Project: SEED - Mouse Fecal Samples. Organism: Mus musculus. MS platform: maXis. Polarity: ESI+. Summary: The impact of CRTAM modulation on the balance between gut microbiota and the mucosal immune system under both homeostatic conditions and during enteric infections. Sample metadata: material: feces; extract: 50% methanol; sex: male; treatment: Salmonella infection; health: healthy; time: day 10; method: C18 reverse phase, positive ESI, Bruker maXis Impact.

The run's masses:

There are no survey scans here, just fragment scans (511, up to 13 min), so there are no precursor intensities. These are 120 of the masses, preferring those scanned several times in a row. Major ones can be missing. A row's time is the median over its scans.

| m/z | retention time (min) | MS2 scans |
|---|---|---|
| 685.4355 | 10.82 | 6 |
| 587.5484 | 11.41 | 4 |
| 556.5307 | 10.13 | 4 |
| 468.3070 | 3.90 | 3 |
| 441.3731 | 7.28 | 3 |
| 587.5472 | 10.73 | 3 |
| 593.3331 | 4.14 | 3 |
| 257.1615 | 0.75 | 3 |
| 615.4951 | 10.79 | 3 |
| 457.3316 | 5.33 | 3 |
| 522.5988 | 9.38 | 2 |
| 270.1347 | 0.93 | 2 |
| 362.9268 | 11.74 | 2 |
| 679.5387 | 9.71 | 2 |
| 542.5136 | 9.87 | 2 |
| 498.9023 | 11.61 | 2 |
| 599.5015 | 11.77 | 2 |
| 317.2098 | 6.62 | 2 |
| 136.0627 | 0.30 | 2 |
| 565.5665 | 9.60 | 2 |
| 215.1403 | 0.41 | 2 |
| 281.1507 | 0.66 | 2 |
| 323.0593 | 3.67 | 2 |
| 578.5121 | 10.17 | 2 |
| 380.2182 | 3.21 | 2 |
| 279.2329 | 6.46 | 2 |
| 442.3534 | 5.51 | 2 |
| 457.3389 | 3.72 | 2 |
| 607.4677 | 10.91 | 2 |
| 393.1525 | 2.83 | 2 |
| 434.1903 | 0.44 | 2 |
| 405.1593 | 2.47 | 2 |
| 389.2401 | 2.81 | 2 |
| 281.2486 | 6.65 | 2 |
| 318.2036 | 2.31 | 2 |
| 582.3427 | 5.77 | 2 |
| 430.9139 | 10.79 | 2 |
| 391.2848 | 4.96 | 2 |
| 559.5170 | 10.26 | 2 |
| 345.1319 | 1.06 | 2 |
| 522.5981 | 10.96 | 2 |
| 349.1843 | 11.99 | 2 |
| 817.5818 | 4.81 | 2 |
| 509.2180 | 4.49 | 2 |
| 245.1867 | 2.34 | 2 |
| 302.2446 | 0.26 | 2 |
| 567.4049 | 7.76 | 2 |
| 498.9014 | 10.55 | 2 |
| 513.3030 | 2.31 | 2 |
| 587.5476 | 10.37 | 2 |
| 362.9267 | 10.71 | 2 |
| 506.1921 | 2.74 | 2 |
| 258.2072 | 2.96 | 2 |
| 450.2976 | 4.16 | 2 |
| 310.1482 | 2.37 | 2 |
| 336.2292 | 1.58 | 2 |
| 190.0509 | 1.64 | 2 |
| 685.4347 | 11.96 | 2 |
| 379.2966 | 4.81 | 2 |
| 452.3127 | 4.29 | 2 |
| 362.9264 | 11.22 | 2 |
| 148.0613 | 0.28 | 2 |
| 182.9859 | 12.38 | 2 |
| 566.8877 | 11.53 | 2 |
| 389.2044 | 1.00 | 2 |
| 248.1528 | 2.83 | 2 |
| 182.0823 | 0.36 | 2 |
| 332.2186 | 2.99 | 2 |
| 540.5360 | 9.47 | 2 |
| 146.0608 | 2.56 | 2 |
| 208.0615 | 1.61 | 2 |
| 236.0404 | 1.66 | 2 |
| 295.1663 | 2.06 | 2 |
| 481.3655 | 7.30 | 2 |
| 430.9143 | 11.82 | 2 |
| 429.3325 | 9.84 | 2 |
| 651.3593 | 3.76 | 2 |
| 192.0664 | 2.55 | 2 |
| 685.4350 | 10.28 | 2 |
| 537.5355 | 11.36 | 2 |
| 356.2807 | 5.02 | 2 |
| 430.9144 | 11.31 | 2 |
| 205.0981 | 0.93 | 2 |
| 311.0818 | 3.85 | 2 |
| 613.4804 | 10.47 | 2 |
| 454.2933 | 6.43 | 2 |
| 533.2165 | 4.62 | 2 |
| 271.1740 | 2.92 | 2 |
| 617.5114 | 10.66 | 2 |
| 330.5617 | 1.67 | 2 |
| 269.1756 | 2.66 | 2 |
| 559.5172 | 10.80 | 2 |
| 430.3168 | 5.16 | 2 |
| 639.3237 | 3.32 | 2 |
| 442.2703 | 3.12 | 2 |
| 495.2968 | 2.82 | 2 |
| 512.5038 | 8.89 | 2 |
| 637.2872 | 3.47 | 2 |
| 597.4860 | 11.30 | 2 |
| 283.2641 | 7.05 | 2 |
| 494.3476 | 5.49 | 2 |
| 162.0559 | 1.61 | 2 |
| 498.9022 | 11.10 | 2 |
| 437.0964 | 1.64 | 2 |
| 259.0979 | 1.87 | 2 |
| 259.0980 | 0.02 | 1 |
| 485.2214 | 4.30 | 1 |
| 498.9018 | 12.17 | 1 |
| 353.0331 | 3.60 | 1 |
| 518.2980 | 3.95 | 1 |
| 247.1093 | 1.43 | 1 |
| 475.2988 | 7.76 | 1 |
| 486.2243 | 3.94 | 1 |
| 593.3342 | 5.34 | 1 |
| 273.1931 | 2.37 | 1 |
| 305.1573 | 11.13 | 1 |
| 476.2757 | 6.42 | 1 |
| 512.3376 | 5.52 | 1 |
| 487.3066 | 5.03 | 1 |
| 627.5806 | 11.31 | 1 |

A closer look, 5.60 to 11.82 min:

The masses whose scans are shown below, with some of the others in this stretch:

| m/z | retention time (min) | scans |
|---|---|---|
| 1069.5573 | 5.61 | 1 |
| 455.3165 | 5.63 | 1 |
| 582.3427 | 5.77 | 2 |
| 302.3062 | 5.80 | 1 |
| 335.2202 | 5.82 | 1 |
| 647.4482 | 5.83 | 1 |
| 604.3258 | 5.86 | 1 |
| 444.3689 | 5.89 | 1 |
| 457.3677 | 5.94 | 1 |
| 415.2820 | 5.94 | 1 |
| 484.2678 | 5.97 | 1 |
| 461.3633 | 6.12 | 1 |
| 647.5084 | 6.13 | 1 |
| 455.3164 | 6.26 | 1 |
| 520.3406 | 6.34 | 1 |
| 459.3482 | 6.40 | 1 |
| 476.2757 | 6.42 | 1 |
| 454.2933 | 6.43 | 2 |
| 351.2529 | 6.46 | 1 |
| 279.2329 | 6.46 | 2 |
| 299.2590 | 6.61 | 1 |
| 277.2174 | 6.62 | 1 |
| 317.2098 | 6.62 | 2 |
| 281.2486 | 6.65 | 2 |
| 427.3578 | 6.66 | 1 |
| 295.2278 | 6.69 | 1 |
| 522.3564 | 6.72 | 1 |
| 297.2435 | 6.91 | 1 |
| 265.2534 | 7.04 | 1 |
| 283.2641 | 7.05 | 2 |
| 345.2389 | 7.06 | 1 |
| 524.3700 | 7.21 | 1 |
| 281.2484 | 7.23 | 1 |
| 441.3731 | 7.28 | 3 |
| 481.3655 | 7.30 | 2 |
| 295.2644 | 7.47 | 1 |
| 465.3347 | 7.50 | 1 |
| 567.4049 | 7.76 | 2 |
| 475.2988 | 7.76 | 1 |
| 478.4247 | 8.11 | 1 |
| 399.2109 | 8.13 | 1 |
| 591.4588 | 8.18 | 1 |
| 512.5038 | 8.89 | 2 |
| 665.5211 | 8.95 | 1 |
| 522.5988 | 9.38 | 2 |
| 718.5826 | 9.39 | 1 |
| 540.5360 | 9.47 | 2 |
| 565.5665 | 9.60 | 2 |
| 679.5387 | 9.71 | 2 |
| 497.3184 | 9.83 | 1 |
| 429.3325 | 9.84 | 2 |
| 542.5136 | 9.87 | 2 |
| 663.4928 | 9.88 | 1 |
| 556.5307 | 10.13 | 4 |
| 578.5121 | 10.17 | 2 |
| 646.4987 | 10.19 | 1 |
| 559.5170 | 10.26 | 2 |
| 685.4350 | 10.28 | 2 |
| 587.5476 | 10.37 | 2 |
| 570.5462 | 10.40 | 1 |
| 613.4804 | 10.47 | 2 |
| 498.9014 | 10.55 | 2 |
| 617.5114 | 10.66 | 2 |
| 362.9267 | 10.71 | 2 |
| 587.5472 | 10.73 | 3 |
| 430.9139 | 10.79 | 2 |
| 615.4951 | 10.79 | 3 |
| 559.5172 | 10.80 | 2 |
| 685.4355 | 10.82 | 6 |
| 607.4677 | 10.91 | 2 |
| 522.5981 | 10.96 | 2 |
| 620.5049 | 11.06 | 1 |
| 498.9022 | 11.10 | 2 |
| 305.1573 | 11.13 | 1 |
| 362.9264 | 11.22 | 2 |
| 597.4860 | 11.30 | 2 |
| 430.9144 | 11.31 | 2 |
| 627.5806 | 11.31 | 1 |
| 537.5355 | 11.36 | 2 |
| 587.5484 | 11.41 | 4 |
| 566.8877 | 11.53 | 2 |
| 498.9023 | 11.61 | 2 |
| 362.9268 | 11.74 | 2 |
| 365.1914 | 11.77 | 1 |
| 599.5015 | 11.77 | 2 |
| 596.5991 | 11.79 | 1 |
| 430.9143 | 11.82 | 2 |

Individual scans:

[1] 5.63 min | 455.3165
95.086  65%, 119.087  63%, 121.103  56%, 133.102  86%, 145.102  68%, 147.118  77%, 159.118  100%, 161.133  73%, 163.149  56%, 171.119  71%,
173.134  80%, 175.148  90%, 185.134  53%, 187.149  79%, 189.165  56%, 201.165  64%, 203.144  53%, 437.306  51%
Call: Level 3: related to the [M+H]+ ion of a known compound, C=C(C)C1CCC2(C(=O)O)CCC3(C)C(CCC4C5(C)CCC(=O)C(C)(C)C5C(O)CC43C)C12, with -CH4 (-16.0313 Da). Ion C29H43O4+, neutral C29H42O4. Treat the relationship as a lead only.
Fragment ions: 95.086: C7H11+; 119.087: C9H11+; 121.103: C9H13+; 133.102: C10H13+; 145.102: C11H13+; 147.118: C11H15+; 159.118: C12H15+; 161.133: C12H17+; 163.149: C12H19+; 171.119: C13H15+; 173.134: C13H17+; 175.148: C13H19+; 185.134: C14H17+; 187.149: C14H19+; 189.165: C14H21+; 201.165: C15H21+; 203.144: C14H19O+; 437.306: C29H41O3+ (H2O lost)

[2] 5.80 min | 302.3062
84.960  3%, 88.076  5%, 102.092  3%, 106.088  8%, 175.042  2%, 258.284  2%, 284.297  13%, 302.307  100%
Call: Ion formula C18H40NO2+; adduct and structure open.
Fragment ions: 284.297: C18H38NO+ (H2O lost); 302.307: C18H40NO2+ precursor

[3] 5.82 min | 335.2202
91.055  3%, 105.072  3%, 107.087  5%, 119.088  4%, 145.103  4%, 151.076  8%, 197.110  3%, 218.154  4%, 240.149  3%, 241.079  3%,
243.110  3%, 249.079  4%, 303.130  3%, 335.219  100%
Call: C18H32NaO4+; most likely C18H32O4 as [M+Na]+. No structure assigned. Likely class: Fatty Acyls.
Fragment ions: 91.055: C7H7+; 105.072: C8H9+; 107.087: C8H11+; 145.103: C11H13+; 151.076: C9H11O2+; 335.219: C18H32NaO4+ precursor

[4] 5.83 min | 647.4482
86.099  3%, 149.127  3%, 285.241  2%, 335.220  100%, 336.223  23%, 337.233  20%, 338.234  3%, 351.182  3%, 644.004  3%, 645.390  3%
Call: Comes out with scan 3, and the two masses fit one molecule, C18H32O4, as [M+Na]+ there and [2M+Na]+ here. So this ion is probably C36H64NaO8+.
Fragment ions: 335.220: C18H32NaO4+

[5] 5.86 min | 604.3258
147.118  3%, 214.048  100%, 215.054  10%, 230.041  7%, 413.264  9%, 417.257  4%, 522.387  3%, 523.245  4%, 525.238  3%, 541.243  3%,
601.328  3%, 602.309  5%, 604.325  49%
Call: Ion formula probably C34H47NNaO7+.
Fragment ions: 214.048: C10H9NNaO3+; 604.325: C34H47NNaO7+ precursor
Possible structures for C34H47NO7 [M+Na]+ (probability): CC(CCC(=O)O)C1CCC2C3C(O)CC4CC(OC(=O)CC5C(=O)Nc6ccccc65)CCC4(C)C3CC(O)C12C (in silico), p=0.23; something else, p=0.77

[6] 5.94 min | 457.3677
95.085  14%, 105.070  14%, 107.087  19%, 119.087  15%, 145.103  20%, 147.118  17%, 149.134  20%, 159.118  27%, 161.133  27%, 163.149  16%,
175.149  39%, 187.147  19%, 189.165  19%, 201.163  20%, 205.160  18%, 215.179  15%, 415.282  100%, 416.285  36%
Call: Ion formula C30H49O3+; adduct and structure open.
Fragment ions: 105.070: C8H9+; 107.087: C8H11+; 119.087: C9H11+; 147.118: C11H15+; 149.134: C11H17+; 159.118: C12H15+; 161.133: C12H17+; 163.149: C12H19+; 175.149: C13H19+; 189.165: C14H21+; 205.160: C14H21O+

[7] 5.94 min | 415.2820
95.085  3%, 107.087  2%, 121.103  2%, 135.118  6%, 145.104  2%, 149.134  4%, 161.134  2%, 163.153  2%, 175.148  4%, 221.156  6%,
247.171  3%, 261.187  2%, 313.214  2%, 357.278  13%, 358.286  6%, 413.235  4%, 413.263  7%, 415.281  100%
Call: [M+Na]+ of C24H40O4; probably Deoxycholic acid, CC(CCC(=O)O)C1CCC2C3CCC4CC(O)CCC4(C)C3CC(O)C12C or a near isomer. Likely class: Steroids and steroid derivatives.
Fragment ions: 95.085: C7H11+; 135.118: C10H15+; 149.134: C11H17+; 161.134: C12H17+; 175.148: C13H19+; 221.156: C14H21O2+; 247.171: C16H23O2+; 261.187: C17H25O2+; 313.214: C19H30NaO2+; 357.278: C22H38NaO2+ (C2H2O2 lost); 415.281: C24H40NaO4+ precursor
Possible structures for C24H40O4 [M+Na]+ (probability): Deoxycholic acid, CC(CCC(=O)O)C1CCC2C3CCC4CC(O)CCC4(C)C3CC(O)C12C, p=0.42; CC(CCC(=O)O)C1CCC2C3CCC4CC(O)CCC4(C)C3C(O)CC12C, p=0.06; ChenoDeoxyCholic acid, CC(CCC(=O)O)C1CCC2C3C(O)CC4CC(O)CCC4(C)C3CCC12C, p=0.05; CC(CCC(=O)O)C1CC(O)C2C3CCC4CC(O)CCC4(C)C3CCC12C, p=0.03; Avideoxycholic acid, CC(CCC(=O)O)C1C(O)CC2C3CCC4CC(O)CCC4(C)C3CCC21C, p=0.03; something else, p=0.41

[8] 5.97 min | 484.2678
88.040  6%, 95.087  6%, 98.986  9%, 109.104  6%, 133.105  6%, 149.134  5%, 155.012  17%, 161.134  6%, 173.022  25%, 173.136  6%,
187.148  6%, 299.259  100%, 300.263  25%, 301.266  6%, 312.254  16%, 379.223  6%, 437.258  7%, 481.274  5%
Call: Tentatively the lipid LPS 15:0 (C21H42NO9P, [M+H]+).
Fragment ions: 88.040: C3H6NO2+; 95.087: C7H11+; 149.134: C11H17+; 155.012: C3H8O5P+; 161.134: C12H17+; 173.022: C3H10O6P+; 299.259: C18H35O3+; 312.254: C18H34NO3+

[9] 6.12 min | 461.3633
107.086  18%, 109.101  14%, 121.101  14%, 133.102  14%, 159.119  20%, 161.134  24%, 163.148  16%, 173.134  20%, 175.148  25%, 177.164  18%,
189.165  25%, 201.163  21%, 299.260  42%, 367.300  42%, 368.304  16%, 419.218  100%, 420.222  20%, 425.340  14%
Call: Ion formula probably C29H49O4+.
Fragment ions: 107.086: C8H11+; 121.101: C9H13+; 133.102: C10H13+; 159.119: C12H15+; 161.134: C12H17+; 163.148: C12H19+; 173.134: C13H17+; 175.148: C13H19+; 189.165: C14H21+; 299.260: C18H35O3+; 367.300: C26H39O+

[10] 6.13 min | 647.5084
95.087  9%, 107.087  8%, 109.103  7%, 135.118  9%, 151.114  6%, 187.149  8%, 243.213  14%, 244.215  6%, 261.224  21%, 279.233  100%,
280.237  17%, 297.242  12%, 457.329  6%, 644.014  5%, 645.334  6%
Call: Ion formula probably C36H71O9+.
Fragment ions: 95.087: C7H11+; 109.103: C8H13+; 135.118: C10H15+; 187.149: C14H19+; 243.213: C18H27+; 261.224: C18H29O+; 279.233: C18H31O2+

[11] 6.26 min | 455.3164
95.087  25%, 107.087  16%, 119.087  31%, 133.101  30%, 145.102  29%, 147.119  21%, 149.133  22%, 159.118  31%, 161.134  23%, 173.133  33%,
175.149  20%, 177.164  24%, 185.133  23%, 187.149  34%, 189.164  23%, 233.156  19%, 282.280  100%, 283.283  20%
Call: Ion formula C29H43O4+; adduct and structure open.
Fragment ions: 95.087: C7H11+; 107.087: C8H11+; 119.087: C9H11+; 133.101: C10H13+; 145.102: C11H13+; 147.119: C11H15+; 149.133: C11H17+; 159.118: C12H15+; 161.134: C12H17+; 173.133: C13H17+; 175.149: C13H19+; 177.164: C13H21+; 185.133: C14H17+; 187.149: C14H19+; 189.164: C14H21+; 233.156: C15H21O2+

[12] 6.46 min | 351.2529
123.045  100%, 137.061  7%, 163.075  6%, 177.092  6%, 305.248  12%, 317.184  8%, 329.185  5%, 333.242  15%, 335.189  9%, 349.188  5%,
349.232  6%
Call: Mass differences fit H2O to 333.242, CH2O2 to 305.248. Formula candidates: C21H35O4+ 0.91. Top candidate: [M+H]+ of C21H34O4. Assuming C21H35O4+: assigned product ions: 333.242 C21H33O3+, 305.248 C20H33O2+, 177.092 C11H13O2+, 137.061 C8H9O2+, 123.045 C7H7O2+.

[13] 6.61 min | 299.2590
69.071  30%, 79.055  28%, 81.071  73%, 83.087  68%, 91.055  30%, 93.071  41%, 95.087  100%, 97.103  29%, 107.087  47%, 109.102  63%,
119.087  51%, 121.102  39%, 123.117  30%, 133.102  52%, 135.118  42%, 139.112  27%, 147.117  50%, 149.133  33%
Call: C18H35O3+; most likely C18H34O3 as [M+H]+. No structure assigned. Likely class: Fatty Acyls.
Fragment ions: 69.071: C5H9+; 79.055: C6H7+; 81.071: C6H9+; 91.055: C7H7+; 93.071: C7H9+; 95.087: C7H11+; 97.103: C7H13+; 107.087: C8H11+; 109.102: C8H13+; 119.087: C9H11+; 121.102: C9H13+; 123.117: C9H15+; 133.102: C10H13+; 135.118: C10H15+; 139.112: C9H15O+; 149.133: C11H17+
Possible structures for C18H34O3 [M+H]+ (probability): 9-Oxooctadecanoic acid, CCCCCCCCCC(=O)CCCCCCCC(=O)O, p=0.46; 10-Oxooctadecanoic acid, CCCCCCCCC(=O)CCCCCCCCC(=O)O, p=0.05; FA 18:1+1O, CCCCCCCCC1OC1CCCCCCCC(=O)O, p=0.04; something else, p=0.45

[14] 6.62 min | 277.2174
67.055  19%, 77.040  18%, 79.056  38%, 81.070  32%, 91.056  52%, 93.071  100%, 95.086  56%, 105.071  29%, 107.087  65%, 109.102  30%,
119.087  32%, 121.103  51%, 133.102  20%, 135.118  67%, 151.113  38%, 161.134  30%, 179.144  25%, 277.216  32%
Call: Ion formula probably C18H29O2+.
Fragment ions: 67.055: C5H7+; 77.040: C6H5+; 79.056: C6H7+; 81.070: C6H9+; 91.056: C7H7+; 93.071: C7H9+; 95.086: C7H11+; 105.071: C8H9+; 107.087: C8H11+; 109.102: C8H13+; 119.087: C9H11+; 133.102: C10H13+; 135.118: C10H15+; 151.113: C10H15O+; 161.134: C12H17+; 179.144: C12H19O+ (C6H10O lost); 277.216: C18H29O2+ precursor

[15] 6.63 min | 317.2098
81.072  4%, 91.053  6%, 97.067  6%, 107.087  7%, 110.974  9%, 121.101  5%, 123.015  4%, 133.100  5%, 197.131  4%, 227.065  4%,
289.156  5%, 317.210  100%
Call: Ion formula probably C18H30NaO3+. This scan alone may not settle the call.

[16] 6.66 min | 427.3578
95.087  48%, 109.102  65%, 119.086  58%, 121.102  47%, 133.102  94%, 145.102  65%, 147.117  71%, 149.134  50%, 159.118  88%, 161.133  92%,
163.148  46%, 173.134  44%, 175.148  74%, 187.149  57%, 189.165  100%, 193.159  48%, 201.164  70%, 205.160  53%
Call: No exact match. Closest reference: Soyaspongenol C, CC1(C)C=CC2(C)CCC3(C)C(=CCC4C5(C)CCC(O)C(C)(CO)C5CCC43C)C2C1 ([M+H]+ 441.3727), shifted by -14.0157 (-CH2). So [M+H]+ of C29H46O2. Most simply one CH2 fewer (demethylated form or lower homolog), position undetermined. The link is tentative.
Fragment ions: 95.087: C7H11+; 109.102: C8H13+; 119.086: C9H11+; 121.102: C9H13+; 133.102: C10H13+; 145.102: C11H13+; 147.117: C11H15+; 149.134: C11H17+; 159.118: C12H15+; 161.133: C12H17+; 163.148: C12H19+; 173.134: C13H17+; 175.148: C13H19+; 187.149: C14H19+; 189.165: C14H21+; 201.164: C15H21+; 205.160: C14H21O+

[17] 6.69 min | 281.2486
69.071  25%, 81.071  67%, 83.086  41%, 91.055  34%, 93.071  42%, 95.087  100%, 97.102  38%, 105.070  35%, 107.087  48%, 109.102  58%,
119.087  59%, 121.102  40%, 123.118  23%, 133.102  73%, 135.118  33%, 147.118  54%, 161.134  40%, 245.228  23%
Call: Elutes with scan 13, and the two masses fit one molecule, C18H34O3, as [M+H]+ there and [M+H-H2O]+ here. Tentatively the lipid FA 18:1;O (C18H34O3, [M+H-H2O]+).
Fragment ions: 69.071: C5H9+; 81.071: C6H9+; 83.086: C6H11+; 91.055: C7H7+; 93.071: C7H9+; 95.087: C7H11+; 97.102: C7H13+; 105.070: C8H9+; 107.087: C8H11+; 109.102: C8H13+; 119.087: C9H11+; 121.102: C9H13+; 123.118: C9H15+; 133.102: C10H13+; 135.118: C10H15+; 147.118: C11H15+; 245.228: C18H29+ (2 H2O lost)

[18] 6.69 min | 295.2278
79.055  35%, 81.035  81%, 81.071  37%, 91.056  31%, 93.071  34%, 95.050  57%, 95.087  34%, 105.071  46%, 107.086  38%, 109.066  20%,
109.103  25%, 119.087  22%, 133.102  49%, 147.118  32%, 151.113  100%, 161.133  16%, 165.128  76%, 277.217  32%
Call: Likely the lipid FA 18:3;O (C18H30O3, [M+H]+).
Fragment ions: 79.055: C6H7+; 81.035: C5H5O+; 81.071: C6H9+; 91.056: C7H7+; 93.071: C7H9+; 95.050: C6H7O+; 95.087: C7H11+; 105.071: C8H9+; 107.086: C8H11+; 109.066: C7H9O+; 109.103: C8H13+; 119.087: C9H11+; 133.102: C10H13+; 147.118: C11H15+; 151.113: C10H15O+; 161.133: C12H17+; 165.128: C11H17O+; 277.217: C18H29O2+ (H2O lost)

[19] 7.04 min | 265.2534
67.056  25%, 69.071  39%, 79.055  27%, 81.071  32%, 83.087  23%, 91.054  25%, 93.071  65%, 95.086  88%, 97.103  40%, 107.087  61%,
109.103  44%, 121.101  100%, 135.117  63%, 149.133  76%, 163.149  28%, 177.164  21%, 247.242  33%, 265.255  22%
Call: Ion formula C18H33O+; adduct and structure open.
Fragment ions: 69.071: C5H9+; 79.055: C6H7+; 81.071: C6H9+; 83.087: C6H11+; 91.054: C7H7+; 93.071: C7H9+; 95.086: C7H11+; 97.103: C7H13+; 107.087: C8H11+; 109.103: C8H13+; 121.101: C9H13+; 135.117: C10H15+; 149.133: C11H17+; 163.149: C12H19+; 177.164: C13H21+ (C5H12O lost); 265.255: C18H33O+ precursor

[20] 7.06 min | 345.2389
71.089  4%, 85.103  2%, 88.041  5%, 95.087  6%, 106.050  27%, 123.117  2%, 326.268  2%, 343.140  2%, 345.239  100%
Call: C17H33N2O5+; most likely C17H32N2O5 as [M+H]+. No structure assigned.
Fragment ions: 88.041: C3H6NO2+; 95.087: C7H11+; 106.050: C3H8NO3+; 123.117: C9H15+; 345.239: C17H33N2O5+ precursor
Possible structures for C17H32N2O5 [M+H]+ (probability): CCCCCCCCCCCC(=O)NCC(=O)NC(CO)C(=O)O (in silico), p=0.14; something else, p=0.86

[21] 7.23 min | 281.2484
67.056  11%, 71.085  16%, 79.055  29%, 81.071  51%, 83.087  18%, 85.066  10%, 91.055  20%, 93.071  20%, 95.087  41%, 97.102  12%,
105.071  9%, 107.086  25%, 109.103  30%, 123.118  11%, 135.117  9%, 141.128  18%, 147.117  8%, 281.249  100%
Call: Tentatively the lipid FA 18:1;O (C18H34O3, [M+H-H2O]+).
Fragment ions: 71.085: C5H11+; 79.055: C6H7+; 81.071: C6H9+; 83.087: C6H11+; 85.066: C5H9O+; 91.055: C7H7+; 93.071: C7H9+; 95.087: C7H11+; 97.102: C7H13+; 105.071: C8H9+; 107.086: C8H11+; 123.118: C9H15+; 135.117: C10H15+; 141.128: C9H17O+; 147.117: C11H15+; 281.249: C18H33O2+ precursor

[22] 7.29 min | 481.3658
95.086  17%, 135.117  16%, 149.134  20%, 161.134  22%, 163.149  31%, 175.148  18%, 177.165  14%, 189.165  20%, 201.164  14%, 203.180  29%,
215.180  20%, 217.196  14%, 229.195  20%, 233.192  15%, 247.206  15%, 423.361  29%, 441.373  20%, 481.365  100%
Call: C30H50NaO3+; most likely C30H50O3 as [M+Na]+. No structure assigned.
Fragment ions: 95.086: C7H11+; 135.117: C10H15+; 149.134: C11H17+; 161.134: C12H17+; 163.149: C12H19+; 177.165: C13H21+; 189.165: C14H21+; 203.180: C15H23+; 215.180: C16H23+; 217.196: C16H25+; 233.192: C16H25O+; 423.361: C28H48NaO+ (C2H2O2 lost); 481.365: C30H50NaO3+ precursor

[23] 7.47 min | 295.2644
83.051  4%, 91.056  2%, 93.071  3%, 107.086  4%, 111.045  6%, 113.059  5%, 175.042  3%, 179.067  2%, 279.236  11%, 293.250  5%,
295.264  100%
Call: Ion formula probably C19H35O2+. This scan alone may not settle the call.

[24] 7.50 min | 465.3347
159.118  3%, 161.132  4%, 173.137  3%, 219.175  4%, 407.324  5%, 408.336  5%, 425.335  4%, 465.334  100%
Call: Ion formula probably C29H46NaO3+.

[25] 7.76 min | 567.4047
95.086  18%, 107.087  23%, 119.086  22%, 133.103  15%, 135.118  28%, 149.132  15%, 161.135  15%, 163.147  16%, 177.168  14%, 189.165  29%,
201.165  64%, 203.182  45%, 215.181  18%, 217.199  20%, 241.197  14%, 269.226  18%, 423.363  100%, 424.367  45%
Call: Ion formula probably C36H55O5+.
Fragment ions: 95.086: C7H11+; 107.087: C8H11+; 119.086: C9H11+; 133.103: C10H13+; 135.118: C10H15+; 161.135: C12H17+; 189.165: C14H21+; 201.165: C15H21+; 203.182: C15H23+; 215.181: C16H23+; 241.197: C18H25+; 423.363: C30H47O+
Possible structures for C36H56O6 [M+H-H2O]+ (probability): CC1=C(O)C(=O)CC(OC2CC(C)(C)CC3C4=CCC5C6(C)CCC(O)C(C)(CO)C6CCC5(C)C4(C)CCC23C)O1, p=0.14; something else, p=0.86

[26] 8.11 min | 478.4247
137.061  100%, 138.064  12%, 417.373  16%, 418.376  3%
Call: Ion formula probably C30H56NO3+. This scan alone may not settle the call.
Fragment ions: 137.061: C8H9O2+; 417.373: C28H49O2+ (C2H7NO lost)

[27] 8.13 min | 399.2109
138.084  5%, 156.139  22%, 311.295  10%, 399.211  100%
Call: Ion formula probably C23H31N2O2S+. This scan alone may not settle the call.
Fragment ions: 156.139: C9H18NO+; 399.211: C23H31N2O2S+ precursor
Possible structures for C23H30N2O2S [M+H]+ (probability): COc1ccc2c(c1)c(C)c(-c1cccs1)n2CCCCCC(=O)NC(C)C, p=0.13; something else, p=0.87

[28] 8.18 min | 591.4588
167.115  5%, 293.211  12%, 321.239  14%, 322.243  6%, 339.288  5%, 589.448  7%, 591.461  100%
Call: Ion formula probably C34H64NaO6+. This scan alone may not settle the call.

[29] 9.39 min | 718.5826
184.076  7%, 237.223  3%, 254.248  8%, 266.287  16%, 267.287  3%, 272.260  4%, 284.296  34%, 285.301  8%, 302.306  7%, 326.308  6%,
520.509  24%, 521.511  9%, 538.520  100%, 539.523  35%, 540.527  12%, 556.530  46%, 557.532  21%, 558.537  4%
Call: Likely the lipid HexCer 34:0;O3 (C40H79NO9, [M+H]+).
Fragment ions: 254.248: C16H32NO+; 266.287: C18H36N+; 272.260: C16H34NO2+; 284.296: C18H38NO+; 302.306: C18H40NO2+; 326.308: C20H40NO2+; 520.509: C34H66NO2+; 538.520: C34H68NO3+; 556.530: C34H70NO4+

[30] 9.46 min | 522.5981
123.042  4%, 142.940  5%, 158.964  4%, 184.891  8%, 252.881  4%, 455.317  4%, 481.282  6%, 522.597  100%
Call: Reads as inorganic or metal-containing ion.

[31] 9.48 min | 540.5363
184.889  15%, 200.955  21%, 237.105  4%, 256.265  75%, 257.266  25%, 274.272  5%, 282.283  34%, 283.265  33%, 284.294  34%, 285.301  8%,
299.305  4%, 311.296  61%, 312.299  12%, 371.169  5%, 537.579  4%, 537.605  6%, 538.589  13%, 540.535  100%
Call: Ion formula C34H70NO3+; adduct and structure open. This scan alone may not settle the call.
Fragment ions: 256.265: C16H34NO+; 282.283: C18H36NO+; 283.265: C18H35O2+; 311.296: C20H39O2+; 540.535: C34H70NO3+ precursor

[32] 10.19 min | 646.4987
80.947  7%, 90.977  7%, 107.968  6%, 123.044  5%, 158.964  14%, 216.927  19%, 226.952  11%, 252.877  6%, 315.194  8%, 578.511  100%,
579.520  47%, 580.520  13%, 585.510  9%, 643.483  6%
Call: Reads as inorganic or metal-containing ion.

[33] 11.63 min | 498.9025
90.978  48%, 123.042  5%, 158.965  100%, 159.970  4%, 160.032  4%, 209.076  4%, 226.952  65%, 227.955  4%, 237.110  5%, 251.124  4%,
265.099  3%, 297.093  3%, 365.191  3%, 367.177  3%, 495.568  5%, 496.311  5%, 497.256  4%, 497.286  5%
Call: Reads as salt cluster ion.

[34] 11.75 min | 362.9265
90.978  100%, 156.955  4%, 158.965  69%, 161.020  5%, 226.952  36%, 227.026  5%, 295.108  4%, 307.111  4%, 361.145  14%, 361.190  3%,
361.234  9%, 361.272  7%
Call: Reads as salt cluster ion.

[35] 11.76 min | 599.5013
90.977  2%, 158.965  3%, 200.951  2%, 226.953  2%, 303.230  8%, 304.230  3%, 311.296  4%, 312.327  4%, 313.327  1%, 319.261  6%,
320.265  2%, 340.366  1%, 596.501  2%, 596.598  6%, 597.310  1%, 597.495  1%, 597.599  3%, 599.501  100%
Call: Reads as inorganic or metal-containing ion. This scan alone may not settle the call.

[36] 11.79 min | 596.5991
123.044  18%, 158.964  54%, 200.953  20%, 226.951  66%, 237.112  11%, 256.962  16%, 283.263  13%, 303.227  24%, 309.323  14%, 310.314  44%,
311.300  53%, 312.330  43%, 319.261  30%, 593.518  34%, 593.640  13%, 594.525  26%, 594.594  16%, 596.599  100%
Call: Ion formula probably C38H78NO3+.

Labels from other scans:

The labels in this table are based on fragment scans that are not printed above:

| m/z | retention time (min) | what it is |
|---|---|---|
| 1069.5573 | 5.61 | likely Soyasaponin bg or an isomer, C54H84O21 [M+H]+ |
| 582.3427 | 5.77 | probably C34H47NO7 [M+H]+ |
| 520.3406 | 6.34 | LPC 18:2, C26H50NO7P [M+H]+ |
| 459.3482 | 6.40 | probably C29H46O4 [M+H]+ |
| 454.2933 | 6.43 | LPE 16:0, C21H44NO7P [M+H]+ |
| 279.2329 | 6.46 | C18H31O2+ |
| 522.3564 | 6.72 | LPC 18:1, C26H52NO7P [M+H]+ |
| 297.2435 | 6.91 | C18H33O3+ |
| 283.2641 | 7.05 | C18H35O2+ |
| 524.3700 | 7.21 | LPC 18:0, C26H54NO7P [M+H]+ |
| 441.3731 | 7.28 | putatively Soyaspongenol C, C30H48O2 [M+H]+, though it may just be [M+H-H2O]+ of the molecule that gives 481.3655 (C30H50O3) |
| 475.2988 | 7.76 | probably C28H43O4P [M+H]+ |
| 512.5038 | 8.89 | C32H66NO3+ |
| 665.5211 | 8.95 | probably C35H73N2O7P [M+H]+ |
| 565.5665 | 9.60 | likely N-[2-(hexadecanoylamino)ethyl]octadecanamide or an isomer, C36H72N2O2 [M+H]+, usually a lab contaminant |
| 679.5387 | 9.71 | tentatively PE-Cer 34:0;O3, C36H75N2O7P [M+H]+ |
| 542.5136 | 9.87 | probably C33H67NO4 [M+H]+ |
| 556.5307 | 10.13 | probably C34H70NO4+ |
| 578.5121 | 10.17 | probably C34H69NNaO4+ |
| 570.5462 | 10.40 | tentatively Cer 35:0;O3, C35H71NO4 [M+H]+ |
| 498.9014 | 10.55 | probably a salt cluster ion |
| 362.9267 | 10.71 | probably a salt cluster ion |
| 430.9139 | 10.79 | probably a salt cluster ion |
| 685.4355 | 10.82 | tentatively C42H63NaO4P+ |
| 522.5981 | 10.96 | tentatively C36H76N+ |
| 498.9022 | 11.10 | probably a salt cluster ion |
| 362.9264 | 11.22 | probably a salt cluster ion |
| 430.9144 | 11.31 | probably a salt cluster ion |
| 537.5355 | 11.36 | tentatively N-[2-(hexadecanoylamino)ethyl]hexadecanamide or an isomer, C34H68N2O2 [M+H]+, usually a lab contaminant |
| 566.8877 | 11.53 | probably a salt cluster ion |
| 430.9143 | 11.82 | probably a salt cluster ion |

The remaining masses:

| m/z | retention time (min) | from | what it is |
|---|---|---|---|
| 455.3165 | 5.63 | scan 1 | probably C29H42O4 [M+H]+ |
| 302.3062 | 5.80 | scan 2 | C18H40NO2+ |
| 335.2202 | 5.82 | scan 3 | probably C18H32O4 [M+Na]+ |
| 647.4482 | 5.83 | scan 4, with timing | probably [2M+Na]+ of the molecule that gives 335.2202 (C18H32O4) |
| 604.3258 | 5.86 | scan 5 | tentatively C34H47NNaO7+ |
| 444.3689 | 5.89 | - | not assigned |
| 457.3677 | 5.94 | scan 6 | C30H49O3+ |
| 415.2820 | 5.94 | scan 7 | likely Deoxycholic acid or an isomer, C24H40O4 [M+Na]+ |
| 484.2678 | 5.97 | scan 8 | tentatively LPS 15:0, C21H42NO9P [M+H]+ |
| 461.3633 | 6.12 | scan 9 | tentatively C29H49O4+ |
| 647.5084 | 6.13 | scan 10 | tentatively C36H71O9+ |
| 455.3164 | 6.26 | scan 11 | C29H43O4+ |
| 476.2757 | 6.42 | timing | probably [M+Na]+ of the molecule that gives 454.2933 (LPE 16:0) |
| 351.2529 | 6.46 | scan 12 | not assigned |
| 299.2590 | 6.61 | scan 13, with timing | probably [M+H]+ of the molecule that gives 281.2486 (tentatively FA 18:1;O) |
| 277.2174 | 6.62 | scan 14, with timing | probably [M+H-H2O]+ of the molecule that gives 295.2278 (likely FA 18:3;O) |
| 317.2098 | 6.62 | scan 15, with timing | probably [M+Na]+ of the molecule that gives 295.2278 (likely FA 18:3;O) |
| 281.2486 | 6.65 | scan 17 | tentatively FA 18:1;O, C18H34O3 [M+H-H2O]+ |
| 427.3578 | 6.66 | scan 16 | probably C29H46O2 [M+H]+ |
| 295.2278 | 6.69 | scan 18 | likely FA 18:3;O, C18H30O3 [M+H]+ |
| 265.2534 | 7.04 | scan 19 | C18H33O+ |
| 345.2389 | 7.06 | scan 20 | probably C17H32N2O5 [M+H]+ |
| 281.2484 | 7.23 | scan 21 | tentatively FA 18:1;O, C18H34O3 [M+H-H2O]+ |
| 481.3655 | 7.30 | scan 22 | probably C30H50O3 [M+Na]+ |
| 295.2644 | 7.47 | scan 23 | tentatively C19H35O2+ |
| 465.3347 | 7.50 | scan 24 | tentatively C29H46NaO3+ |
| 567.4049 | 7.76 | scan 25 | tentatively C36H55O5+ |
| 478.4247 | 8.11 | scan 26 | tentatively C30H56NO3+ |
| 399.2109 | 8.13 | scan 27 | tentatively C23H31N2O2S+ |
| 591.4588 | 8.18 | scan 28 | tentatively C34H64NaO6+ |
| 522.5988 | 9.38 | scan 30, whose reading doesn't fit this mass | not assigned |
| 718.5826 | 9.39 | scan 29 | likely HexCer 34:0;O3, C40H79NO9 [M+H]+ |
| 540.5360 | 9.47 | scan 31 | probably C34H70NO3+ |
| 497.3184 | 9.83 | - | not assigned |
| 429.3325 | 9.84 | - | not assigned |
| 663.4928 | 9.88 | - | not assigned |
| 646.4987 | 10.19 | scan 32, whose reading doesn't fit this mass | not assigned |
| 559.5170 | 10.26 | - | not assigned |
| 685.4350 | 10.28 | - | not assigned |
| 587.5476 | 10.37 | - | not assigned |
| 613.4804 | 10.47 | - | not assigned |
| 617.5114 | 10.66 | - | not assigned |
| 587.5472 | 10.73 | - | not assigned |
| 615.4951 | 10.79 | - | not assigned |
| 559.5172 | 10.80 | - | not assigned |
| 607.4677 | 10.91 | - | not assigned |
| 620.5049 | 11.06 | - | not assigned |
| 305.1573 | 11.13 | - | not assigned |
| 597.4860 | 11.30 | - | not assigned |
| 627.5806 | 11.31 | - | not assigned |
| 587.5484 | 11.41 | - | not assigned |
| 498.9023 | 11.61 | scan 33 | probably a salt cluster ion |
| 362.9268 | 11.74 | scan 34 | probably a salt cluster ion |
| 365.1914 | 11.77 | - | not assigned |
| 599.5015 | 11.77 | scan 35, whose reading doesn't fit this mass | not assigned |
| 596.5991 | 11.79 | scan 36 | tentatively C38H78NO3+ |

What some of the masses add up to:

- At 5.82 min, 2 masses probably come from one molecule, C18H32O4: 335.2202 [M+Na]+ and 647.4482 [2M+Na]+.
- At 6.43 min, 2 masses probably come from one molecule, LPE 16:0 (C21H44NO7P): 454.2933 [M+H]+ and 476.2757 [M+Na]+.
- At 6.65 min, 2 masses probably come from one molecule, tentatively FA 18:1;O (C18H34O3): 281.2486 [M+H-H2O]+ and 299.2590 [M+H]+.
- At 6.69 min, 3 masses probably come from one molecule, likely FA 18:3;O (C18H30O3): 295.2278 [M+H]+, 317.2098 [M+Na]+ and 277.2174 [M+H-H2O]+.